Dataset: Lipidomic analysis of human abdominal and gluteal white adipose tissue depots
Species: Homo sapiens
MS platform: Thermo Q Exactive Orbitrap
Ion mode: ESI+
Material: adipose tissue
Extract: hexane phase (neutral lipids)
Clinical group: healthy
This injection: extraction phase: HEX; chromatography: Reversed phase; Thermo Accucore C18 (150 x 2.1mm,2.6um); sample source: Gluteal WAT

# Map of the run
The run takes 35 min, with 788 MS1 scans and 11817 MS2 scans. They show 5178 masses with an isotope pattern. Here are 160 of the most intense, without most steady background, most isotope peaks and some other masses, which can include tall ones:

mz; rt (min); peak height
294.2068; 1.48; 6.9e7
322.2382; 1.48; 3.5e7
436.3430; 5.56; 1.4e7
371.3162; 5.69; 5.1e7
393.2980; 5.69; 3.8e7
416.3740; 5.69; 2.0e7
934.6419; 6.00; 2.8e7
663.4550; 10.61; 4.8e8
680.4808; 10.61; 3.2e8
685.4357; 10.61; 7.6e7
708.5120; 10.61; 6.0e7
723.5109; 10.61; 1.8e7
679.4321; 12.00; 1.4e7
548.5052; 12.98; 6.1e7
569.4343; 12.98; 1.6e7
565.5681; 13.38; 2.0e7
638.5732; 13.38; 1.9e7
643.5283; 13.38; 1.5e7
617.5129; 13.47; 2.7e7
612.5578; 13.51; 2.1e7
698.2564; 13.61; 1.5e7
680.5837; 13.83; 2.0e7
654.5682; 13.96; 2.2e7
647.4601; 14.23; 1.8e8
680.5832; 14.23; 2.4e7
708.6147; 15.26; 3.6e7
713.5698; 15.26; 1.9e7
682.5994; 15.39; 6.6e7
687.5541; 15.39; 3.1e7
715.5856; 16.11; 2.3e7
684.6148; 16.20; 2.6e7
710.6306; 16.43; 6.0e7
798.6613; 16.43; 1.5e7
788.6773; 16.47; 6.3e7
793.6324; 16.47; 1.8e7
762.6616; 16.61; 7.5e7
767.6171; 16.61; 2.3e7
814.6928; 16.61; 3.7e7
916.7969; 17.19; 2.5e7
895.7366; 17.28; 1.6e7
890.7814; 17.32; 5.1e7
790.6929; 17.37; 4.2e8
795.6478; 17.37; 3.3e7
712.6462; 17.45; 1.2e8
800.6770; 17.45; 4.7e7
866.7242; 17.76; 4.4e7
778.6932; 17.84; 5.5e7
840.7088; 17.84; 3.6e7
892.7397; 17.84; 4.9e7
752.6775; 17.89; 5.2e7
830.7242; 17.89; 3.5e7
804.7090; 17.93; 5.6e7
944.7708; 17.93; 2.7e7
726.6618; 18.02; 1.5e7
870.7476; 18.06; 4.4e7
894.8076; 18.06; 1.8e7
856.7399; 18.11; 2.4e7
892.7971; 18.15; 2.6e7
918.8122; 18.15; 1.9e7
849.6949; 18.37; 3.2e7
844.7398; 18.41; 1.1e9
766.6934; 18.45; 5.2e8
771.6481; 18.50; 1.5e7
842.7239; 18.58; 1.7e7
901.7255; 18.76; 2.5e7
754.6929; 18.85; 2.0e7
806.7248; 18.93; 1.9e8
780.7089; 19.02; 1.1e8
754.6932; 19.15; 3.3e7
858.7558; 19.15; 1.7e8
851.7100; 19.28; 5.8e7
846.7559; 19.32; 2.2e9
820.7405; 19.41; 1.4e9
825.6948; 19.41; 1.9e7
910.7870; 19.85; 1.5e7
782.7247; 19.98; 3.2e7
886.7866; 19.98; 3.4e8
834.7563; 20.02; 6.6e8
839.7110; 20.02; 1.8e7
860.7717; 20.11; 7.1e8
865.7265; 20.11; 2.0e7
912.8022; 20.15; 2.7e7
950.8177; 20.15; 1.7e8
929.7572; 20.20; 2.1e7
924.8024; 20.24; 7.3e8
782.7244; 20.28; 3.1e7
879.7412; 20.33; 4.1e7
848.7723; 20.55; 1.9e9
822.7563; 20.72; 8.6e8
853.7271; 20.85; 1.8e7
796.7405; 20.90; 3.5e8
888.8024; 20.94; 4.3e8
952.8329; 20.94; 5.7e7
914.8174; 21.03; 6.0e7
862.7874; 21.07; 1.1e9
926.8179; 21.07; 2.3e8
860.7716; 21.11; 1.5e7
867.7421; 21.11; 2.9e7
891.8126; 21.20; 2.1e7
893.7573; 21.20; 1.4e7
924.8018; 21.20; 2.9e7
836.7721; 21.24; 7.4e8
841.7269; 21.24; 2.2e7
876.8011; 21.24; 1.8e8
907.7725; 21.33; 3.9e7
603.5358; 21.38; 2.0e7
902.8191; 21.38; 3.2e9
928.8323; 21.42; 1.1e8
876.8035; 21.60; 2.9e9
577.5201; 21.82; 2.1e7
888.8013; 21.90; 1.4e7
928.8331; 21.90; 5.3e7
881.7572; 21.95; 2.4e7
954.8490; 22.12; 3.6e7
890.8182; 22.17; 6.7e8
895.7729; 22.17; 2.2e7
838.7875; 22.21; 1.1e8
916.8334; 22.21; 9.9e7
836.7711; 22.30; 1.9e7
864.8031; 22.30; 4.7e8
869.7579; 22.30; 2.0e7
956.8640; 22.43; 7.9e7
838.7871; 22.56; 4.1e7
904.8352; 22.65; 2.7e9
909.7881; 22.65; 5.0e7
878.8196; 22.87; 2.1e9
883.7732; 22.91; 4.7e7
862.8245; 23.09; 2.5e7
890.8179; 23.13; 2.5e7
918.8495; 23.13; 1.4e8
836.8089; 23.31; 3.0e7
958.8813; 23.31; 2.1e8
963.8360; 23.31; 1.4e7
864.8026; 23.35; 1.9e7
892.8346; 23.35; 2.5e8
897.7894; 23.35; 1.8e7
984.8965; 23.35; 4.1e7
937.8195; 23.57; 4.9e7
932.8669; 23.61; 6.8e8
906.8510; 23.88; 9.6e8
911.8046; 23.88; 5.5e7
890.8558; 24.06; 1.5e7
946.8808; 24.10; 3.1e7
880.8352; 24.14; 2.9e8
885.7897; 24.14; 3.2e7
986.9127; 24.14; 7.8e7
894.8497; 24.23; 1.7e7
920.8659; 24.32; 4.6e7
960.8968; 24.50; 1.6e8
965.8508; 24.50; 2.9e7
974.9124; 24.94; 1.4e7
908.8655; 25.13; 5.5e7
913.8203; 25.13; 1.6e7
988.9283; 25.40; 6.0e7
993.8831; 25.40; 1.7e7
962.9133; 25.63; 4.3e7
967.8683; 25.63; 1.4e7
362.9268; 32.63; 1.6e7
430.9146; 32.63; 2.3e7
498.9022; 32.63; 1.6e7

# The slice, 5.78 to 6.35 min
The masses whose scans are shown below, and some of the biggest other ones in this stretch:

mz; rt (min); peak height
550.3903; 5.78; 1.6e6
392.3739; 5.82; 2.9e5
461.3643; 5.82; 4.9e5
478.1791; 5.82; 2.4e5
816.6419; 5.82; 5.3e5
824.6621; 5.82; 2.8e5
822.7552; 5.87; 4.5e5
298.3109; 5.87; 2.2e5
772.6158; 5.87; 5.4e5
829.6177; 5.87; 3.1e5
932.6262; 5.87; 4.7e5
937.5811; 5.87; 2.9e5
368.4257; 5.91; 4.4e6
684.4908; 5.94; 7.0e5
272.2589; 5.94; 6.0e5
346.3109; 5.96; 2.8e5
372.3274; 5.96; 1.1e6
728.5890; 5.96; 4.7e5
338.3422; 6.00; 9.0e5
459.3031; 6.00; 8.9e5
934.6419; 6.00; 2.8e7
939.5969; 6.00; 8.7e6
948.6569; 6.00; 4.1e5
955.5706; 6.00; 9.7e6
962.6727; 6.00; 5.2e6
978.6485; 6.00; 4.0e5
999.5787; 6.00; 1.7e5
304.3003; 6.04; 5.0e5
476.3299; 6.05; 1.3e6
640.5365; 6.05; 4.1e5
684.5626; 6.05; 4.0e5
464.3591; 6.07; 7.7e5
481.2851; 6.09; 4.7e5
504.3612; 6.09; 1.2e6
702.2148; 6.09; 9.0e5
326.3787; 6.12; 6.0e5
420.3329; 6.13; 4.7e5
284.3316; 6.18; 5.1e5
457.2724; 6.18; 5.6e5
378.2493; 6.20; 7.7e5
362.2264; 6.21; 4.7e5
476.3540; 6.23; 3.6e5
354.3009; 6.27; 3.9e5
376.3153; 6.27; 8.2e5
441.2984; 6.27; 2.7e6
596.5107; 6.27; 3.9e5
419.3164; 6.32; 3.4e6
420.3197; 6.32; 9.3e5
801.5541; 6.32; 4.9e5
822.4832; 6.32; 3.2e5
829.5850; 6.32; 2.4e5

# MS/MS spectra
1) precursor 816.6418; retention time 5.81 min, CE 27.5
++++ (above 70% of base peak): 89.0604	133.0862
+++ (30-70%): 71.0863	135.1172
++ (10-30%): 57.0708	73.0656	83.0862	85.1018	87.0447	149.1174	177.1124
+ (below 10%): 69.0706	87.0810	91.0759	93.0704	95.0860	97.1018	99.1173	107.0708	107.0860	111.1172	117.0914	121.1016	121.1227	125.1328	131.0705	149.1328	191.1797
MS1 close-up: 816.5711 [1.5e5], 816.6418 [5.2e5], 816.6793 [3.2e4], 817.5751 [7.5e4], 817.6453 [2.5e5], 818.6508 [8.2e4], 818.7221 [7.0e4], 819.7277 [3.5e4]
Ion C42H90NO13+, likely [M+NH4]+ of C42H86O13; structure open.
Annotated peaks:
  m/z 57.0708 C4H9+
  m/z 69.0706 C5H9+
  m/z 71.0863 C5H11+
  m/z 73.0656 C4H9O+
  m/z 83.0862 C6H11+
  m/z 85.1018 C6H13+
  m/z 87.0447 C4H7O2+
  m/z 87.0810 C5H11O+
  m/z 89.0604 C4H9O2+
  m/z 97.1018 C7H13+
  m/z 107.0708 C4H11O3+
  m/z 107.0860 C8H11+
  m/z 111.1172 C8H15+
  m/z 117.0914 C6H13O2+
  m/z 133.0862 C6H13O3+
  m/z 177.1124 C8H17O4+
  m/z 191.1797 C14H23+
Chance of each structure for C42H86O13 [M+NH4]+:
  CCCCCCCCCCCCCCCCCCOCCOCCOCCOCCOCCOCCOCCOCCOCCOCCOCCOCCO: 49%
  something else: 51%

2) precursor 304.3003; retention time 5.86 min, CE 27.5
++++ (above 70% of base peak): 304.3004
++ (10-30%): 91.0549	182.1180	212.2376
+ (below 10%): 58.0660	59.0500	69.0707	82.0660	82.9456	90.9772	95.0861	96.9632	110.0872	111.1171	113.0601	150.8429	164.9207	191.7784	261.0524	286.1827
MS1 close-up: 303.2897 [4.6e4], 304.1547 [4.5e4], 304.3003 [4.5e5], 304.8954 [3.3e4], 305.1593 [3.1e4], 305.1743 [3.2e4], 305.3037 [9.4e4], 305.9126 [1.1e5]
Benzododecinium, CCCCCCCCCCCC[N+](C)(C)Cc1ccccc1 or a close isomer (C21H38N, [M]+).
Annotated peaks:
  m/z 58.0660 C3H8N+
  m/z 91.0549 C7H7+
  m/z 111.1171 C8H15+
  m/z 212.2376 C14H30N+ loss of C7H8
  m/z 304.3004 C21H38N+ (precursor)

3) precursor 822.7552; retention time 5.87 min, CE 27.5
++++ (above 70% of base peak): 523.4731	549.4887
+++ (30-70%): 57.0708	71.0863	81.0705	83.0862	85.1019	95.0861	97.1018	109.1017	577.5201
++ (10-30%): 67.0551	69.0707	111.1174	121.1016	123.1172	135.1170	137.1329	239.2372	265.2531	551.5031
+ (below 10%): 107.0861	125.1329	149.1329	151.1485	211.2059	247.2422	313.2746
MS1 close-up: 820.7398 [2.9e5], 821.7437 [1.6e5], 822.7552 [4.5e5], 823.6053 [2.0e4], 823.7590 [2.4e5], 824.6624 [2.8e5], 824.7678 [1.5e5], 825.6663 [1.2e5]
[M+NH4]+ of TG 48:1, C51H96O6 (rule-based lipid annotation).
Annotated peaks:
  m/z 57.0708 C4H9+
  m/z 67.0551 C5H7+
  m/z 69.0707 C5H9+
  m/z 71.0863 C5H11+
  m/z 81.0705 C6H9+
  m/z 83.0862 C6H11+
  m/z 85.1019 C6H13+
  m/z 95.0861 C7H11+
  m/z 97.1018 C7H13+
  m/z 107.0861 C8H11+
  m/z 109.1017 C8H13+
  m/z 111.1174 C8H15+
  m/z 125.1329 C9H17+
  m/z 151.1485 C11H19+
  m/z 211.2059 C14H27O+
  m/z 239.2372 C16H31O+
  m/z 265.2531 C18H33O+
  m/z 313.2746 C19H37O3+
  m/z 523.4731 C33H63O4+
  m/z 549.4887 C35H65O4+
  m/z 577.5201 C37H69O4+

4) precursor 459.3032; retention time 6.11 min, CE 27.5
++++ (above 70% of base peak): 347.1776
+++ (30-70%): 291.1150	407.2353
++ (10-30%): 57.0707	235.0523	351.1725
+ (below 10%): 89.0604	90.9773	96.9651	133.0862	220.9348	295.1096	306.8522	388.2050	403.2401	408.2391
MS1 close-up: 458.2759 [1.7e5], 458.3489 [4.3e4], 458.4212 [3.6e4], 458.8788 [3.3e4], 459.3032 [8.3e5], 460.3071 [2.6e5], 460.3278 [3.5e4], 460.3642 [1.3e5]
Tentatively bis(2,4-ditert-butylphenyl) hydrogen phosphite, CC(C)(C)c1ccc(OP(O)Oc2ccc(C(C)(C)C)cc2C(C)(C)C)c(C(C)(C)C)c1 (C28H43O3P, [M+H]+).
Annotated peaks:
  m/z 57.0707 C4H9+
  m/z 235.0523 C12H12O3P+
  m/z 291.1150 C16H20O3P+
  m/z 347.1776 C20H28O3P+
Chance of each structure for C28H43O3P [M+H]+:
  bis(2,4-ditert-butylphenyl) hydrogen phosphite, CC(C)(C)c1ccc(OP(O)Oc2ccc(C(C)(C)C)cc2C(C)(C)C)c(C(C)(C)C)c1: 60%
  something else: 40%

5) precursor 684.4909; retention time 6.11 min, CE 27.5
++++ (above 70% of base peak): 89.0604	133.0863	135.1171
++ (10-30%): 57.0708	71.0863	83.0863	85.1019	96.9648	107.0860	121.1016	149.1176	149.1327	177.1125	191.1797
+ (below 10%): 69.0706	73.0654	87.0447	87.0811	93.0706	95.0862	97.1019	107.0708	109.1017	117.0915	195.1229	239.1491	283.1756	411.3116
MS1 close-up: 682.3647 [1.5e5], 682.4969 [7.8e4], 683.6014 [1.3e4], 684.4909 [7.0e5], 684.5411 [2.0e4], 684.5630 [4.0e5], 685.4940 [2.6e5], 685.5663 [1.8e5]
Ion formula probably C34H70NO12+.
Annotated peaks:
  m/z 57.0708 C4H9+
  m/z 69.0706 C5H9+
  m/z 71.0863 C5H11+
  m/z 73.0654 C4H9O+
  m/z 83.0863 C6H11+
  m/z 85.1019 C6H13+
  m/z 87.0447 C4H7O2+
  m/z 87.0811 C5H11O+
  m/z 89.0604 C4H9O2+
  m/z 93.0706 C7H9+
  m/z 95.0862 C7H11+
  m/z 97.1019 C7H13+
  m/z 107.0708 C4H11O3+
  m/z 107.0860 C8H11+
  m/z 109.1017 C8H13+
  m/z 117.0915 C6H13O2+
  m/z 133.0863 C6H13O3+
  m/z 177.1125 C8H17O4+
  m/z 191.1797 C14H23+
  m/z 195.1229 C8H19O5+
  m/z 239.1491 C10H23O6+
  m/z 283.1756 C12H27O7+
Chance of each structure for C34H66O12 [M+NH4]+:
  CC(C)CC(C)(C#CC(C)(CC(C)C)OCCOCCOCCOCCOCCO)OCCOCCOCCOCCOCCO: 35%
  something else: 65%

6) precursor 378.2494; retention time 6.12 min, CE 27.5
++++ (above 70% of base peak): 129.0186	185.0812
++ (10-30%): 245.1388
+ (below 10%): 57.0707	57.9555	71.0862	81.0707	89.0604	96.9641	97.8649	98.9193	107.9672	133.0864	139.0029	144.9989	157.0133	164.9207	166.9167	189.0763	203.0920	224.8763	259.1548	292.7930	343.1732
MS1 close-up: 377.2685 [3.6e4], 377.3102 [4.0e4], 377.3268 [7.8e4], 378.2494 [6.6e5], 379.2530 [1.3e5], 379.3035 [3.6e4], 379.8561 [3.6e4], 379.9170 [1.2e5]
[M+NH4]+ of C18H32O7, probably Tributyl citrate, CCCCOC(=O)CC(O)(CC(=O)OCCCC)C(=O)OCCCC.
Annotated peaks:
  m/z 57.0707 C4H9+
  m/z 89.0604 C4H9O2+
  m/z 129.0186 C5H5O4+
  m/z 157.0133 C6H5O5+
  m/z 185.0812 C9H13O4+
  m/z 245.1388 C12H21O5+
  m/z 259.1548 C13H23O5+
Chance of each structure for C18H32O7 [M+NH4]+:
  Tributyl citrate, CCCCOC(=O)CC(O)(CC(=O)OCCCC)C(=O)OCCCC: 72%
  tris(2-methylpropyl) 2-hydroxypropane-1,2,3-tricarboxylate, CC(C)COC(=O)CC(O)(CC(=O)OCC(C)C)C(=O)OCC(C)C: 5%
  dibutyl 2-(1-butylperoxyethenyl)-2-hydroxybutanedioate, C=C(OOCCCC)C(O)(CC(=O)OCCCC)C(=O)OCCCC: 3%
  something else: 20%

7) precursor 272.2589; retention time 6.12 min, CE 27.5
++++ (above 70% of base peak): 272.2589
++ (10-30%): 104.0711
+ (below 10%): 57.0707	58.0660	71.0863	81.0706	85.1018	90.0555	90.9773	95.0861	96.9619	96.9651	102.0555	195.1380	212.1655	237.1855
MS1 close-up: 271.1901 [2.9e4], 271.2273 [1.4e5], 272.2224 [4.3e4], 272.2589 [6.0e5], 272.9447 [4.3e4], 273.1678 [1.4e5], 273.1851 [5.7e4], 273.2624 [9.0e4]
Tentatively 2-(Dodecyldimethylammonio)acetate, CCCCCCCCCCCC[N+](C)(C)CC(=O)[O-] or a related isomer (C16H33NO2, [M+H]+). Likely class: Carboxylic acids and derivatives.
Annotated peaks:
  m/z 57.0707 C4H9+
  m/z 58.0660 C3H8N+
  m/z 71.0863 C5H11+
  m/z 81.0706 C6H9+
  m/z 85.1018 C6H13+
  m/z 95.0861 C7H11+
  m/z 104.0711 C4H10NO2+
  m/z 272.2589 C16H34NO2+ (precursor)

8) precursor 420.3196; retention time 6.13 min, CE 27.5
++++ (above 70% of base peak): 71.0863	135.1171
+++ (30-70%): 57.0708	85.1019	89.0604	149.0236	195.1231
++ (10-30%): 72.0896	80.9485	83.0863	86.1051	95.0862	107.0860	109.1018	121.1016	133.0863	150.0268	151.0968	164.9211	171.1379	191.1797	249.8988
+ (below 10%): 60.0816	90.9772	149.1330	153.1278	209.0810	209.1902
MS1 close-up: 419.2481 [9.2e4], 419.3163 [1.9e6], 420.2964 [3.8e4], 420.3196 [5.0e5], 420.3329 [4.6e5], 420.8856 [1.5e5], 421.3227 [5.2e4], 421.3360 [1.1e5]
Tentatively Diisononyl phthalate, CC(C)CCCCCCOC(=O)c1ccccc1C(=O)OCCCCCCC(C)C or a related isomer (C26H42O4, [M+H]+). The selected precursor is its M+1 isotope peak. The spectrum may be mixed.

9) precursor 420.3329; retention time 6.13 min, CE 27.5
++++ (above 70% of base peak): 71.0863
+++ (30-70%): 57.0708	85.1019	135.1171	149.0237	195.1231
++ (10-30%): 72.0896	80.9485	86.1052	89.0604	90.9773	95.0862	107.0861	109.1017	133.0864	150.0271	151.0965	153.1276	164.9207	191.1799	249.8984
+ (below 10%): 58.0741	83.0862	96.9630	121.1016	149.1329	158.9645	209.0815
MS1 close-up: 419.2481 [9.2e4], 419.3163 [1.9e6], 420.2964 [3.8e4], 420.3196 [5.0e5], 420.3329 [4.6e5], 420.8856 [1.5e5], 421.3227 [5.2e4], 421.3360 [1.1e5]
Tentatively Triethylene glycol bis(2-ethylhexanoate), CCCCC(CC)C(=O)OCCOCCOCCOC(=O)C(CC)CCCC (C22H42O6, [M+NH4]+). The call may need more than this one scan. The spectrum may be mixed.
Annotated peaks:
  m/z 57.0708 C4H9+
  m/z 71.0863 C5H11+
  m/z 83.0862 C6H11+
  m/z 85.1019 C6H13+
  m/z 95.0862 C7H11+
  m/z 107.0861 C8H11+
  m/z 109.1017 C8H13+
  m/z 151.0965 C6H15O4+
  m/z 153.1276 C10H17O+
  m/z 191.1799 C14H23+
  m/z 195.1231 C8H19O5+
Chance of each structure for C22H42O6 [M+NH4]+:
  Triethylene glycol bis(2-ethylhexanoate), CCCCC(CC)C(=O)OCCOCCOCCOC(=O)C(CC)CCCC: 60%
  something else: 40%

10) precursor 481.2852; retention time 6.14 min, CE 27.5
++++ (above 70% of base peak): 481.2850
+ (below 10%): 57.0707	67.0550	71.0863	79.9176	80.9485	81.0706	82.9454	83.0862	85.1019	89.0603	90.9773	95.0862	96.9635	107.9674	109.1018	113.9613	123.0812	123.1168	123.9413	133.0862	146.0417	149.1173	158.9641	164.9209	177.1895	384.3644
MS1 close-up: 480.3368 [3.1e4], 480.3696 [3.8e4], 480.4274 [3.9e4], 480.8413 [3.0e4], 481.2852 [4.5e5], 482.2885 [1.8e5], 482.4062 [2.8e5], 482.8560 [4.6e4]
Comes out with scan 4, and the two masses fit one molecule, C28H43O3P, as [M+H]+ there and [M+Na]+ here. The ion is then C28H43NaO3P+.

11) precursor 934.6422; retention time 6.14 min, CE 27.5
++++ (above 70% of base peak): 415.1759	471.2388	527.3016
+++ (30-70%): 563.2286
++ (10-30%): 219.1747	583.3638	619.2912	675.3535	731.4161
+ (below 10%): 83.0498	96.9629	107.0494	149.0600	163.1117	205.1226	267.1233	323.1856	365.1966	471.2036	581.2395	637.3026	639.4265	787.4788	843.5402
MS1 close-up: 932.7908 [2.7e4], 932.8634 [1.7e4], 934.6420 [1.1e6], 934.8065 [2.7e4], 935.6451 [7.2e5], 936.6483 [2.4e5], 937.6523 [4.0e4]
Tentatively CC(C)(C)c1cc(CCC(=O)OCC(CO)(COC(=O)CCc2cc(C(C)(C)C)c(O)c(C(C)(C)C)c2)COC(=O)CCc2cc(C(C)(C)C)c(O)c(C(C)(C)C)c2)cc(C(C)(C)C)c1O (C56H84O10, [M+NH4]+).
Annotated peaks:
  m/z 83.0498 C5H7O+
  m/z 149.0600 C9H9O2+
  m/z 163.1117 C11H15O+
  m/z 219.1747 C15H23O+
  m/z 415.1759 C23H27O7+
  m/z 471.2388 C27H35O7+
  m/z 527.3016 C31H43O7+
  m/z 581.2395 C32H37O10+
  m/z 583.3638 C35H51O7+
  m/z 639.4265 C39H59O7+
Chance of each structure for C56H84O10 [M+NH4]+:
  CC(C)(C)c1cc(CCC(=O)OCC(CO)(COC(=O)CCc2cc(C(C)(C)C)c(O)c(C(C)(C)C)c2)COC(=O)CCc2cc(C(C)(C)C)c(O)c(C(C)(C)C)c2)cc(C(C)(C)C)c1O: 70%
  something else: 30%

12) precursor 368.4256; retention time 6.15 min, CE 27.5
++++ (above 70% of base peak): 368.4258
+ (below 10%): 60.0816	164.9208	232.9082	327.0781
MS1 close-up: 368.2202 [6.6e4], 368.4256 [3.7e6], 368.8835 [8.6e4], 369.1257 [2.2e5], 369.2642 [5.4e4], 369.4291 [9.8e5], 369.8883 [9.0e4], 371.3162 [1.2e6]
Ion formula probably C25H54N+.

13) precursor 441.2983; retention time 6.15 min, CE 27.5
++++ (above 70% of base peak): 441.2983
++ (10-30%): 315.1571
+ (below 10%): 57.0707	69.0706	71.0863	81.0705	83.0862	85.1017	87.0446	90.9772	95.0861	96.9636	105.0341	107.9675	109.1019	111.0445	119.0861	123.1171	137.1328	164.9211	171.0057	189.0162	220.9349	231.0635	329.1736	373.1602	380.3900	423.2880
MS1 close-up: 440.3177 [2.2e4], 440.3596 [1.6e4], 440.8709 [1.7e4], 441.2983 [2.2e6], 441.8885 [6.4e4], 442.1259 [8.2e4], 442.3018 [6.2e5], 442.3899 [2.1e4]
Likely Diisononyl phthalate, CC(C)CCCCCCOC(=O)c1ccccc1C(=O)OCCCCCCC(C)C or a close isomer (C26H42O4, [M+Na]+). Likely class: Benzene and substituted derivatives.
Annotated peaks:
  m/z 57.0707 C4H9+
  m/z 69.0706 C5H9+
  m/z 71.0863 C5H11+
  m/z 81.0705 C6H9+
  m/z 83.0862 C6H11+
  m/z 85.1017 C6H13+
  m/z 87.0446 C4H7O2+
  m/z 95.0861 C7H11+
  m/z 105.0341 C7H5O+
  m/z 109.1019 C8H13+
  m/z 111.0445 C6H7O2+
  m/z 119.0861 C9H11+
  m/z 189.0162 C8H6NaO4+
  m/z 231.0635 C11H12NaO4+
  m/z 315.1571 C17H24NaO4+
  m/z 329.1736 C18H26NaO4+
  m/z 423.2880 C26H40NaO3+ loss of H2O
  m/z 441.2983 C26H42NaO4+ (precursor)

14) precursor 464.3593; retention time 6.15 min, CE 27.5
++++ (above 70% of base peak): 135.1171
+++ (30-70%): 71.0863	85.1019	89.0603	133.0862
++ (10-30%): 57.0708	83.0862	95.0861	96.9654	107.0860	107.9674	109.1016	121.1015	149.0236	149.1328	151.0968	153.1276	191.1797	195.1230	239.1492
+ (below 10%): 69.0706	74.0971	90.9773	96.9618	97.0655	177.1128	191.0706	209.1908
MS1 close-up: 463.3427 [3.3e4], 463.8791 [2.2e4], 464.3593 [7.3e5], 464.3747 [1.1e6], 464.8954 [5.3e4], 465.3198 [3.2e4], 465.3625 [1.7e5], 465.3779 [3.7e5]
Ion formula probably C24H50NO7+. The call may need more than this one scan. The spectrum may be mixed.
Annotated peaks:
  m/z 57.0708 C4H9+
  m/z 69.0706 C5H9+
  m/z 71.0863 C5H11+
  m/z 83.0862 C6H11+
  m/z 85.1019 C6H13+
  m/z 95.0861 C7H11+
  m/z 97.0655 C6H9O+
  m/z 107.0860 C8H11+
  m/z 109.1016 C8H13+
  m/z 149.0236 C8H5O3+
  m/z 151.0968 C6H15O4+
  m/z 153.1276 C10H17O+
  m/z 191.0706 C11H11O3+
  m/z 191.1797 C14H23+
  m/z 195.1230 C8H19O5+
  m/z 209.1908 C14H25O+
  m/z 239.1492 C10H23O6+
Chance of each structure for C24H46O7 [M+NH4]+:
  Tetraethylene glycol di(2-ethylhexanoate), CCCCC(CC)C(=O)OCCOCCOCCOCCOC(=O)C(CC)CCCC: 48%
  2-[2-[2-(2-octanoyloxyethoxy)ethoxy]ethoxy]ethyl octanoate, CCCCCCCC(=O)OCCOCCOCCOCCOC(=O)CCCCCCC: 3%
  something else: 49%

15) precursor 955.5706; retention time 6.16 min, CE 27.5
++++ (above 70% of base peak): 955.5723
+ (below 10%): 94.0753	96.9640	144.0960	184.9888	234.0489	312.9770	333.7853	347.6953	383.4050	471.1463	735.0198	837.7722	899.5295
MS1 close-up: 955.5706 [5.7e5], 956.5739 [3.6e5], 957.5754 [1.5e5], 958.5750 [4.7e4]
Comes out with scan 11, and the two masses fit one molecule, C56H84O10, as [M+NH4]+ there and [M+K]+ here. That would make the ion C56H84KO10+.

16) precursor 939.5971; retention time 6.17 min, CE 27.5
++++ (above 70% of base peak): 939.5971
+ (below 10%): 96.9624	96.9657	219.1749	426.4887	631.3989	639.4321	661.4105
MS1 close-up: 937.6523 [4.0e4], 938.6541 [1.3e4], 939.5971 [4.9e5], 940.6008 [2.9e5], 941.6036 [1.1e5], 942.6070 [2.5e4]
Elutes with scan 11, and the two masses fit one molecule, C56H84O10, as [M+NH4]+ there and [M+Na]+ here. Tentatively CC(C)(C)c1cc(CCC(=O)OCC(CO)(COC(=O)CCc2cc(C(C)(C)C)c(O)c(C(C)(C)C)c2)COC(=O)CCc2cc(C(C)(C)C)c(O)c(C(C)(C)C)c2)cc(C(C)(C)C)c1O (C56H84O10, [M+Na]+).
Annotated peaks:
  m/z 219.1749 C15H23O+
  m/z 631.3989 C38H56NaO6+
  m/z 661.4105 C39H58NaO7+
  m/z 939.5971 C56H84NaO10+ (precursor)
Chance of each structure for C56H84O10 [M+Na]+:
  CC(C)(C)c1cc(CCC(=O)OCC(CO)(COC(=O)CCc2cc(C(C)(C)C)c(O)c(C(C)(C)C)c2)COC(=O)CCc2cc(C(C)(C)C)c(O)c(C(C)(C)C)c2)cc(C(C)(C)C)c1O: 64%
  something else: 36%

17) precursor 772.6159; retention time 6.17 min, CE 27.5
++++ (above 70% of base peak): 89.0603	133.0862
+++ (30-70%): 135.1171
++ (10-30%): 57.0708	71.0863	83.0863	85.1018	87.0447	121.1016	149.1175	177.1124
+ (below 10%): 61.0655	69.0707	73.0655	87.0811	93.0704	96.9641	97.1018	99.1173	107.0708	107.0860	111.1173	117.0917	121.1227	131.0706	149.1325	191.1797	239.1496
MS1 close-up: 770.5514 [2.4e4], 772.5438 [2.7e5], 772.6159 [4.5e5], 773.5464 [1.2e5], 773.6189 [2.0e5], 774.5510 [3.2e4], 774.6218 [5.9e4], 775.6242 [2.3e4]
Tentatively CCCCCCCCCCCCCCCCCCOCCOCCOCCOCCOCCOCCOCCOCCOCCOCCOCCO or a related isomer (C40H82O12, [M+NH4]+).
Annotated peaks:
  m/z 57.0708 C4H9+
  m/z 69.0707 C5H9+
  m/z 71.0863 C5H11+
  m/z 73.0655 C4H9O+
  m/z 83.0863 C6H11+
  m/z 85.1018 C6H13+
  m/z 87.0447 C4H7O2+
  m/z 87.0811 C5H11O+
  m/z 89.0603 C4H9O2+
  m/z 93.0704 C7H9+
  m/z 97.1018 C7H13+
  m/z 107.0708 C4H11O3+
  m/z 107.0860 C8H11+
  m/z 111.1173 C8H15+
  m/z 117.0917 C6H13O2+
  m/z 133.0862 C6H13O3+
  m/z 177.1124 C8H17O4+
  m/z 191.1797 C14H23+
Chance of each structure for C40H82O12 [M+NH4]+:
  CCCCCCCCCCCCCCCCCCOCCOCCOCCOCCOCCOCCOCCOCCOCCOCCOCCO: 41%
  CCCCCCCCCCCCCCOCC(C)OCC(C)OCC(C)OCC(C)OCCOCCOCCOCCOCCOCCOCCO (in silico): 4%
  something else: 55%

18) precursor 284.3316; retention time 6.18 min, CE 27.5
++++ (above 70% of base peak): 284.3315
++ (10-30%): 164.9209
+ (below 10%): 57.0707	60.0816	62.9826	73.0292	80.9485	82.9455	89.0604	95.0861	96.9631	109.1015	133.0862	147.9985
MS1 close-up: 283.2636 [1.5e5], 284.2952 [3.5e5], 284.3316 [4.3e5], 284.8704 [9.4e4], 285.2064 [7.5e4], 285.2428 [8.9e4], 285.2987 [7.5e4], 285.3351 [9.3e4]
Ion formula probably C19H42N+. The call may need more than this one scan. The spectrum may be mixed.

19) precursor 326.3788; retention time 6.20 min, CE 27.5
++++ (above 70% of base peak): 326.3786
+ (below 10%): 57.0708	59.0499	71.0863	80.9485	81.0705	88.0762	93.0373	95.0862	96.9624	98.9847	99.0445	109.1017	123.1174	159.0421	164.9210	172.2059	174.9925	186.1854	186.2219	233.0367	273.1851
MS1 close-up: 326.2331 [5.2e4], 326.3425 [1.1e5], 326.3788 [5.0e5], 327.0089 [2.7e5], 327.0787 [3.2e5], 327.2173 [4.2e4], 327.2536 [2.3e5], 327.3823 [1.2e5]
Ion formula probably C22H48N+.

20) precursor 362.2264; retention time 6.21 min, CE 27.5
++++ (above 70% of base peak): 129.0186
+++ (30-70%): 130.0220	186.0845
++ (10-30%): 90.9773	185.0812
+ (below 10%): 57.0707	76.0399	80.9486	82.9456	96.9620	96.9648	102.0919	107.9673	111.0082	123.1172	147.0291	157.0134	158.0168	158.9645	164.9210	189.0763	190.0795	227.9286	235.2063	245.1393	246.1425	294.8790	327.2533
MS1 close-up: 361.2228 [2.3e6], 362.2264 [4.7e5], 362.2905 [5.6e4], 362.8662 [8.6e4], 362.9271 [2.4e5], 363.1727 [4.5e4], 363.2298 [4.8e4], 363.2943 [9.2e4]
[M+H]+ of C18H32O7, probably Tributyl citrate, CCCCOC(=O)CC(O)(CC(=O)OCCCC)C(=O)OCCCC. The selected precursor is its M+1 isotope peak.

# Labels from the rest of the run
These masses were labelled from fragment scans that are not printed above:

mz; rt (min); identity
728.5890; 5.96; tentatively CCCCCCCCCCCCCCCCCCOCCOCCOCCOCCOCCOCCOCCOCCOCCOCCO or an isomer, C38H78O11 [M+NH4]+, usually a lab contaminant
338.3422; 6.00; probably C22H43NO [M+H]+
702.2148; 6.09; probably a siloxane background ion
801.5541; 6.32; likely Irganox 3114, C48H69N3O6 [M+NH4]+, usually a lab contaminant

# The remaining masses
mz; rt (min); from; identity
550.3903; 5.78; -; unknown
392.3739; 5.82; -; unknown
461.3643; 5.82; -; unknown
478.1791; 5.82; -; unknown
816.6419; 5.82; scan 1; probably C42H86O13 [M+NH4]+
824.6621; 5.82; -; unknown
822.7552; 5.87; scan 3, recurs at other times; TG 48:1, C51H96O6 [M+NH4]+ (perhaps background, or a peak's tail)
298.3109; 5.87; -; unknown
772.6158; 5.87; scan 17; tentatively CCCCCCCCCCCCCCCCCCOCCOCCOCCOCCOCCOCCOCCOCCOCCOCCOCCO or an isomer, C40H82O12 [M+NH4]+, usually a lab contaminant
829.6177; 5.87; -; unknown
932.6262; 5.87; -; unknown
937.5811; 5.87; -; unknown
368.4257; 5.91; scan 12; tentatively C25H54N+
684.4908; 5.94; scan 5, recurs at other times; tentatively C34H70NO12+ (perhaps background, or a peak's tail)
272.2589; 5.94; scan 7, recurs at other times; tentatively 2-(Dodecyldimethylammonio)acetate or an isomer, C16H33NO2 [M+H]+, usually a lab contaminant (perhaps background, or a peak's tail)
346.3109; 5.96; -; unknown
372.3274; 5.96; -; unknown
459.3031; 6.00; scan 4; tentatively bis(2,4-ditert-butylphenyl) hydrogen phosphite, C28H43O3P [M+H]+, usually a lab contaminant
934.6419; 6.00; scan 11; tentatively CC(C)(C)c1cc(CCC(=O)OCC(CO)(COC(=O)CCc2cc(C(C)(C)C)c(O)c(C(C)(C)C)c2)COC(=O)CCc2cc(C(C)(C)C)c(O)c(C(C)(C)C)c2)cc(C(C)(C)C)c1O, C56H84O10 [M+NH4]+, usually a lab contaminant
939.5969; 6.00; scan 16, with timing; probably [M+Na]+ of the molecule that gives 934.6419 (C56H84O10), usually a lab contaminant
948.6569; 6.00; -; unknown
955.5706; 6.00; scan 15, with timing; probably [M+K]+ of the molecule that gives 934.6419 (C56H84O10), usually a lab contaminant
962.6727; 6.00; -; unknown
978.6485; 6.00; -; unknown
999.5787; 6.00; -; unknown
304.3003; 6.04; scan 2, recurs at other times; Benzododecinium or an isomer, C21H38N [M]+, usually a lab contaminant (perhaps background, or a peak's tail)
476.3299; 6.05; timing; probably [M+NH4]+ of the molecule that gives 459.3031 (C28H43O3P), usually a lab contaminant
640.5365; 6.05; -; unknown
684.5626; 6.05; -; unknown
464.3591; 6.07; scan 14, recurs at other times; tentatively C24H50NO7+ (the spectrum may be mixed) (perhaps background, or a peak's tail)
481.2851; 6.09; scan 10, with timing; probably [M+Na]+ of the molecule that gives 459.3031 (C28H43O3P), usually a lab contaminant
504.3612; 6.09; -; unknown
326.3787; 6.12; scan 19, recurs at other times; tentatively C22H48N+ (perhaps background, or a peak's tail)
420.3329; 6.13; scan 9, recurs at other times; tentatively Triethylene glycol bis(2-ethylhexanoate), C22H42O6 [M+NH4]+ (the spectrum may be mixed), usually a lab contaminant (perhaps background, or a peak's tail)
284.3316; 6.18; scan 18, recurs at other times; tentatively C19H42N+ (the spectrum may be mixed) (perhaps background, or a peak's tail)
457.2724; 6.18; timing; probably [M+K]+ of the molecule that gives 441.2984 (likely Diisononyl phthalate or an isomer), usually a lab contaminant
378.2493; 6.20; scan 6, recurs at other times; likely Tributyl citrate, C18H32O7 [M+NH4]+, usually a lab contaminant (perhaps background, or a peak's tail)
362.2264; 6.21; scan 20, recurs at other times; perhaps an isotope peak of C18H33O7+ (perhaps background, or a peak's tail)
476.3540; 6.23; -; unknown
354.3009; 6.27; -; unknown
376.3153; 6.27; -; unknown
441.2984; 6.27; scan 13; likely Diisononyl phthalate or an isomer, C26H42O4 [M+Na]+, usually a lab contaminant
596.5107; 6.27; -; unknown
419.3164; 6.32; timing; probably [M+H]+ of the molecule that gives 441.2984 (likely Diisononyl phthalate or an isomer), usually a lab contaminant
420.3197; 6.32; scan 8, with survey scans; probably an isotope peak of 419.3164
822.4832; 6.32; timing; probably [M+K]+ of the molecule that gives 801.5541 (likely Irganox 3114), usually a lab contaminant
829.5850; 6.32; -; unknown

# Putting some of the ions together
- At 6.00 min, 3 masses probably come from one molecule, tentatively CC(C)(C)c1cc(CCC(=O)OCC(CO)(COC(=O)CCc2cc(C(C)(C)C)c(O)c(C(C)(C)C)c2)COC(=O)CCc2cc(C(C)(C)C)c(O)c(C(C)(C)C)c2)cc(C(C)(C)C)c1O (C56H84O10), usually a lab contaminant: 934.6419 [M+NH4]+, 939.5969 [M+Na]+ and 955.5706 [M+K]+.
- At 6.00 min, 3 masses probably come from one molecule, tentatively bis(2,4-ditert-butylphenyl) hydrogen phosphite (C28H43O3P), usually a lab contaminant: 459.3031 [M+H]+, 481.2851 [M+Na]+ and 476.3299 [M+NH4]+.
- At 6.27 min, 3 masses probably come from one molecule, likely Diisononyl phthalate or an isomer (C26H42O4), usually a lab contaminant: 441.2984 [M+Na]+, 419.3164 [M+H]+ and 457.2724 [M+K]+.
- At 6.32 min, 2 masses probably come from one molecule, likely Irganox 3114 (C48H69N3O6), usually a lab contaminant: 801.5541 [M+NH4]+ and 822.4832 [M+K]+.